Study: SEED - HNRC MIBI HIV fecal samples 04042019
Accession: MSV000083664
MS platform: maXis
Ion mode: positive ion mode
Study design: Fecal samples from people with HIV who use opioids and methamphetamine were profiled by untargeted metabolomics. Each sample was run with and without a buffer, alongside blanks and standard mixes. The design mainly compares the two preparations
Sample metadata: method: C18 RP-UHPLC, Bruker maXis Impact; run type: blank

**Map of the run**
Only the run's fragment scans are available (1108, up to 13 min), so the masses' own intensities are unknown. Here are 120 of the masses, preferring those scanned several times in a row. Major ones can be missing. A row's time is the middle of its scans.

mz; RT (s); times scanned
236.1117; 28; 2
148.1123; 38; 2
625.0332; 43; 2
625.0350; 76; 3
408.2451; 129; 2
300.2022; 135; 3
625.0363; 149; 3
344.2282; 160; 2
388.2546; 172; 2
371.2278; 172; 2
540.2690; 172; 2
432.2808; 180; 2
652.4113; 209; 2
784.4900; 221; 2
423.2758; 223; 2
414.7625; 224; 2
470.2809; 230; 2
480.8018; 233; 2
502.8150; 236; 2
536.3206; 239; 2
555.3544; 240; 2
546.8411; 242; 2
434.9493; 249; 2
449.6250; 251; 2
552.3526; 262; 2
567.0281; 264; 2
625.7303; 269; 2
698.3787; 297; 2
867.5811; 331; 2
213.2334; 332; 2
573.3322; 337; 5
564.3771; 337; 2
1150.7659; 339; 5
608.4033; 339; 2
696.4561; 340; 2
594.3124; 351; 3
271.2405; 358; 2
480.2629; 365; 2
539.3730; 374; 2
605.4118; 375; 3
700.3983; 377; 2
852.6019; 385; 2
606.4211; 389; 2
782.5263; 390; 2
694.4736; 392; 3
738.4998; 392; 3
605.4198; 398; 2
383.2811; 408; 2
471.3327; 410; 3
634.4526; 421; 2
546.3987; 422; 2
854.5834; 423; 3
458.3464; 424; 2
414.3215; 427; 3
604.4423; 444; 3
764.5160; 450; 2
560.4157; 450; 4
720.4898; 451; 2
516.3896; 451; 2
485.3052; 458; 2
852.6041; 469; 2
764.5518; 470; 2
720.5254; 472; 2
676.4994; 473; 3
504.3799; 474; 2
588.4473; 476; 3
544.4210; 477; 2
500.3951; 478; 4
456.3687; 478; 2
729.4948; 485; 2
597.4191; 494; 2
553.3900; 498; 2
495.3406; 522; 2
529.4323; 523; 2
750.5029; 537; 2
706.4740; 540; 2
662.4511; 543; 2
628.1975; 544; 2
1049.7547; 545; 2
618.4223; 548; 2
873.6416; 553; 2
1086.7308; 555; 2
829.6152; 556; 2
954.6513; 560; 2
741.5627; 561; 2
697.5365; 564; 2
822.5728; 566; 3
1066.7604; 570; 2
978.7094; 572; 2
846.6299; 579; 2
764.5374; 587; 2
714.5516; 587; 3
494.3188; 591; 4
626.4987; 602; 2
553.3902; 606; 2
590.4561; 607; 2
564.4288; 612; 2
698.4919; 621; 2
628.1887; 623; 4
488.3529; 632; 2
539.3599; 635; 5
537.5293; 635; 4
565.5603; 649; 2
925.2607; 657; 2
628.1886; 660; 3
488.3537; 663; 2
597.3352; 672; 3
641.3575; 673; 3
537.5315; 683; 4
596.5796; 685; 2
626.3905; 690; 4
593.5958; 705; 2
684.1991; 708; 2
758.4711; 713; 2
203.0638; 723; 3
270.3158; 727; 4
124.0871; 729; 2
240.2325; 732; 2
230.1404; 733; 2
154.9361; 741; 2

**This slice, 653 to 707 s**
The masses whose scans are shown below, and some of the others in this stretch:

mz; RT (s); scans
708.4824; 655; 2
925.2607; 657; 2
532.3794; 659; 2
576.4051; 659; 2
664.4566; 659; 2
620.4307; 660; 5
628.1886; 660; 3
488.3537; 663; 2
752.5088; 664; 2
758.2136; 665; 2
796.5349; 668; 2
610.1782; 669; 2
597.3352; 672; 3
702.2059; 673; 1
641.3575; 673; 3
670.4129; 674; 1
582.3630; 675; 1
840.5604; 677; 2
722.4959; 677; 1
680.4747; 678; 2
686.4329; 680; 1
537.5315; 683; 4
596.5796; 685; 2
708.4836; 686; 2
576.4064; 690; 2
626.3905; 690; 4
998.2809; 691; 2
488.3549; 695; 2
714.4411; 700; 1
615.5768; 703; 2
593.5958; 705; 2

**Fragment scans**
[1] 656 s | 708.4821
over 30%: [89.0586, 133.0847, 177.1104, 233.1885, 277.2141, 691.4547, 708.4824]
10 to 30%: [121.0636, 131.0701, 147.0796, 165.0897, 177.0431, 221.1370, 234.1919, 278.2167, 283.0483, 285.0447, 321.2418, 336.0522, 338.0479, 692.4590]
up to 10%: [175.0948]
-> Neutral losses: NH3 to 691.4547. By mass alone: 89.0586 C4H9O2+. Possible markers: 89.0586 (polyethylene glycol unit).

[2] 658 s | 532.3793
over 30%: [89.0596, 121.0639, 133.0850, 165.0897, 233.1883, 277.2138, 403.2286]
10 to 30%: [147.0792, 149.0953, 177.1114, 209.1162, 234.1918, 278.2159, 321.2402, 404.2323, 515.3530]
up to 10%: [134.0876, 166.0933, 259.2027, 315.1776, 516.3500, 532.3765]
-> Neutral losses: NH3 to 515.3530. By mass alone: 89.0596 C4H9O2+. Possible markers: 89.0596 (polyethylene glycol unit).

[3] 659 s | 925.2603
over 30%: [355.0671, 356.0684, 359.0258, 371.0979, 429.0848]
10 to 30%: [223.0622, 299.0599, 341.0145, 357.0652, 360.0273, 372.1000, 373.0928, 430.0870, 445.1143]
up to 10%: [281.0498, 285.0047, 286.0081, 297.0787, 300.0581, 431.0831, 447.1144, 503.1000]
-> Likely siloxane background ion.

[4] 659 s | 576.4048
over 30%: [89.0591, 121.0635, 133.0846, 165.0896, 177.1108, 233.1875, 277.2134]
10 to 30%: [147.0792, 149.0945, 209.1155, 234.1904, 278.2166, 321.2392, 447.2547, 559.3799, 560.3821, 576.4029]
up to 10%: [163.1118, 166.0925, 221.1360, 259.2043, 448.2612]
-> Candidate ion formulas, none certain: C29H58N3O6S+, score 0.10. Neutral losses: NH3 to 559.3799. By mass alone: 89.0591 C4H9O2+. Possible markers: 89.0591 (polyethylene glycol unit).

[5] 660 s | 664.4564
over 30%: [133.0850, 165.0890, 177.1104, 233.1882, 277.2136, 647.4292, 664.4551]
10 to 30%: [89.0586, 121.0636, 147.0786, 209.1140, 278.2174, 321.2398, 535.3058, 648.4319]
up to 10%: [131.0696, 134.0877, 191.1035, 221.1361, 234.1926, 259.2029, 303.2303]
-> Neutral losses: NH3 to 647.4292. By mass alone: 89.0586 C4H9O2+. Possible markers: 89.0586 (polyethylene glycol unit).

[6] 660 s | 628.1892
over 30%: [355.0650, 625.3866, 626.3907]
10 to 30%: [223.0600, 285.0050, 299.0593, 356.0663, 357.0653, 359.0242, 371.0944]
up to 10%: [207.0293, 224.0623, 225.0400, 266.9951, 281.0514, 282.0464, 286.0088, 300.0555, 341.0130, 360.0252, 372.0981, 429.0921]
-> Likely siloxane background ion. A better scan would help confirm this.

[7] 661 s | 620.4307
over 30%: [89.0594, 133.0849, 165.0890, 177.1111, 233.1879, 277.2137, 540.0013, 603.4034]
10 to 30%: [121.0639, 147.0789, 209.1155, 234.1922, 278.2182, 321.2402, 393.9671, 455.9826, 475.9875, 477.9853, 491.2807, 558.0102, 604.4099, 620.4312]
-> Neutral losses: NH3 to 603.4034. By mass alone: 89.0594 C4H9O2+. Possible markers: 89.0594 (polyethylene glycol unit).

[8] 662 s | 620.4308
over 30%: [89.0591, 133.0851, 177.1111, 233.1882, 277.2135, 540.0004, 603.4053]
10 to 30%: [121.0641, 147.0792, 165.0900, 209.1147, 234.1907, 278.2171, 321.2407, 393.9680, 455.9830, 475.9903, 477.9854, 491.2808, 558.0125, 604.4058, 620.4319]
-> Ion formula probably C32H62NO10+. A better scan would help confirm this.

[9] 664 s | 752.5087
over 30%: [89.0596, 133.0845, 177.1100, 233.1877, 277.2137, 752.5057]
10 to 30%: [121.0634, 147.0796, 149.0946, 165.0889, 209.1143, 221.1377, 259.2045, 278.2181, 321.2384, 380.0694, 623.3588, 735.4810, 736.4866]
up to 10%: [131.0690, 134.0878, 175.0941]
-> Neutral losses: NH3 to 735.4810. By mass alone: 89.0596 C4H9O2+. Possible markers: 89.0596 (polyethylene glycol unit).

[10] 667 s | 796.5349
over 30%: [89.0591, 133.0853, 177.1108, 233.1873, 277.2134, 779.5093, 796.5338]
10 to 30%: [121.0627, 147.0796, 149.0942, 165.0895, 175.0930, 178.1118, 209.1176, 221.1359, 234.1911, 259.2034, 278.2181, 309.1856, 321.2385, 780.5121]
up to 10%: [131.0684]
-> Neutral losses: NH3 to 779.5093. By mass alone: 89.0591 C4H9O2+. Possible markers: 89.0591 (polyethylene glycol unit).

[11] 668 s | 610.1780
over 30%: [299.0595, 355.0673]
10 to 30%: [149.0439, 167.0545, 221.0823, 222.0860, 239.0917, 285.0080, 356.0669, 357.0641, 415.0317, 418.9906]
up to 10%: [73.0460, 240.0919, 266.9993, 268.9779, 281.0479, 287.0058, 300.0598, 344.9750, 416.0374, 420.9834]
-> Likely siloxane background ion.

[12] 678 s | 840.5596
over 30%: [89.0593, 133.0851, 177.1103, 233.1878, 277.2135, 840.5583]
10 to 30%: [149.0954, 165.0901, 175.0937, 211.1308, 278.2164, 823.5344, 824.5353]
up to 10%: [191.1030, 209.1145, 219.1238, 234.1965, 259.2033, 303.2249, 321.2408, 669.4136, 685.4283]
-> Neutral losses: NH3 to 823.5344. By mass alone: 89.0593 C4H9O2+. Possible markers: 89.0593 (polyethylene glycol unit).

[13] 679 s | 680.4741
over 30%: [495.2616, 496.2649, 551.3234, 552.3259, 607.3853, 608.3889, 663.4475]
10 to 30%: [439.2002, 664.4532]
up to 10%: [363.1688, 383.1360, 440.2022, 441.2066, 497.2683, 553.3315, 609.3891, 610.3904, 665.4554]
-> Ion formula probably C42H67NO4P+.

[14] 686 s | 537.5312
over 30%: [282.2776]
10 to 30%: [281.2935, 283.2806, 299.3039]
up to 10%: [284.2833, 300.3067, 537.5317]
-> Tentatively N-[2-(hexadecanoylamino)ethyl]hexadecanamide, CCCCCCCCCCCCCCCC(=O)NCCNC(=O)CCCCCCCCCCCCCCC or a related isomer (C34H68N2O2, [M+H]+). Likely class: Fatty Acyls.
Peaks:
m/z 281.2935 C18H37N2+
m/z 282.2776 C18H36NO+
m/z 299.3039 C18H39N2O+
m/z 537.5317 precursor

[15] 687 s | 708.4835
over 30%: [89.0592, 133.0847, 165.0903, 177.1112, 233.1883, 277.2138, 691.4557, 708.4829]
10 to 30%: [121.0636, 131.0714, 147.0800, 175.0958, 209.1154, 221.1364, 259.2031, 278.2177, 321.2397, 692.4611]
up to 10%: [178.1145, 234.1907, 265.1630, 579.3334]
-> Neutral losses: NH3 to 691.4557. By mass alone: 89.0592 C4H9O2+. Possible markers: 89.0592 (polyethylene glycol unit).

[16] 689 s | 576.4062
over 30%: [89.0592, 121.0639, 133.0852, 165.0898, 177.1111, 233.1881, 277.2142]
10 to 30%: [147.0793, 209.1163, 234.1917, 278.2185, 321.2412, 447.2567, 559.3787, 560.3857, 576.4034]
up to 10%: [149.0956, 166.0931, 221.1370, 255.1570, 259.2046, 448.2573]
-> The ion is C30H58NO9+. A better scan would help confirm this.

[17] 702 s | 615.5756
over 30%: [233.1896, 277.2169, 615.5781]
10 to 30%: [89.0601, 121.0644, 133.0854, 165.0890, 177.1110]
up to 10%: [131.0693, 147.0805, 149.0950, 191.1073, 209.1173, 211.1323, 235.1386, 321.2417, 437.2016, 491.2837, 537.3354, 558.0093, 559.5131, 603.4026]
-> Tentatively CCCCCCCCCCCCCCCCCC(=O)NCCNC(=O)CCCCCCCCCCCCCCCCC or a related isomer (C38H76N2O2, [M+Na]+). This ion alone may not settle the call.
Peaks:
m/z 121.0644 C8H9O+
m/z 149.0950 C8H14NaO+
m/z 615.5781 precursor

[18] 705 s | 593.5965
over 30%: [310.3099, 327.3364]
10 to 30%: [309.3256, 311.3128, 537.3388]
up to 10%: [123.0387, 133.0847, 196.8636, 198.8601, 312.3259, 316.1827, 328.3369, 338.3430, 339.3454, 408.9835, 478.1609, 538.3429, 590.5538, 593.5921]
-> Elutes with scan 17, and the two masses fit one molecule, C38H76N2O2, as [M+Na]+ there and [M+H]+ here. [M+H]+ of C38H76N2O2; probably CCCCCCCCCCCCCCCCCC(=O)NCCNC(=O)CCCCCCCCCCCCCCCCC or a near isomer. Likely class: Fatty Acyls.
Peaks:
m/z 309.3256 C20H41N2+
m/z 310.3099 C20H40NO+
m/z 327.3364 C20H43N2O+

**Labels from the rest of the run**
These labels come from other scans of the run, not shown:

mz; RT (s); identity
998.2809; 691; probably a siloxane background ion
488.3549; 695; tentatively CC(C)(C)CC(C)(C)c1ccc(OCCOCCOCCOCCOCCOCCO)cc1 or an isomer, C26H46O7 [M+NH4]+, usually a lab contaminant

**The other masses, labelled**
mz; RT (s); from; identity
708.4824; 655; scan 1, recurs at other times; unknown (perhaps background, or a peak's tail)
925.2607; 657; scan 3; probably a siloxane background ion
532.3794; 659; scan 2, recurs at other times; unknown (perhaps background, or a peak's tail)
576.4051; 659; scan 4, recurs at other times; unknown (perhaps background, or a peak's tail)
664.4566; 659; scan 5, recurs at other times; unknown (perhaps background, or a peak's tail)
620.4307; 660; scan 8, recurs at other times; tentatively C32H62NO10+ (perhaps background, or a peak's tail)
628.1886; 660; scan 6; probably a siloxane background ion
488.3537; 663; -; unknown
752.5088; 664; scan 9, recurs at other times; unknown (perhaps background, or a peak's tail)
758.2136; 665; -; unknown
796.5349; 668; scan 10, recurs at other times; unknown (perhaps background, or a peak's tail)
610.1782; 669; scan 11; probably a siloxane background ion
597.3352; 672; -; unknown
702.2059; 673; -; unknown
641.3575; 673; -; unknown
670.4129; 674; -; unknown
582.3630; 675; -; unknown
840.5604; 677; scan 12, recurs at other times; unknown (perhaps background, or a peak's tail)
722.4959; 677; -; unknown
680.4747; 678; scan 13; tentatively C42H67NO4P+
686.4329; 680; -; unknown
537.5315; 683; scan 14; tentatively N-[2-(hexadecanoylamino)ethyl]hexadecanamide or an isomer, C34H68N2O2 [M+H]+, usually a lab contaminant
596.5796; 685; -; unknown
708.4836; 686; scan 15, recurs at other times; unknown (perhaps background, or a peak's tail)
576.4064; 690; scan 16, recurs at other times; probably C30H58NO9+ (perhaps background, or a peak's tail)
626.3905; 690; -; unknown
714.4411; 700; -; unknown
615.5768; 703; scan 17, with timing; probably [M+Na]+ of the molecule that gives 593.5958 (C38H76N2O2), usually a lab contaminant
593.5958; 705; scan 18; likely CCCCCCCCCCCCCCCCCC(=O)NCCNC(=O)CCCCCCCCCCCCCCCCC or an isomer, C38H76N2O2 [M+H]+, usually a lab contaminant

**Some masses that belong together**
- At 705 s, 2 masses probably come from one molecule, likely CCCCCCCCCCCCCCCCCC(=O)NCCNC(=O)CCCCCCCCCCCCCCCCC or an isomer (C38H76N2O2), usually a lab contaminant: 593.5958 [M+H]+ and 615.5768 [M+Na]+.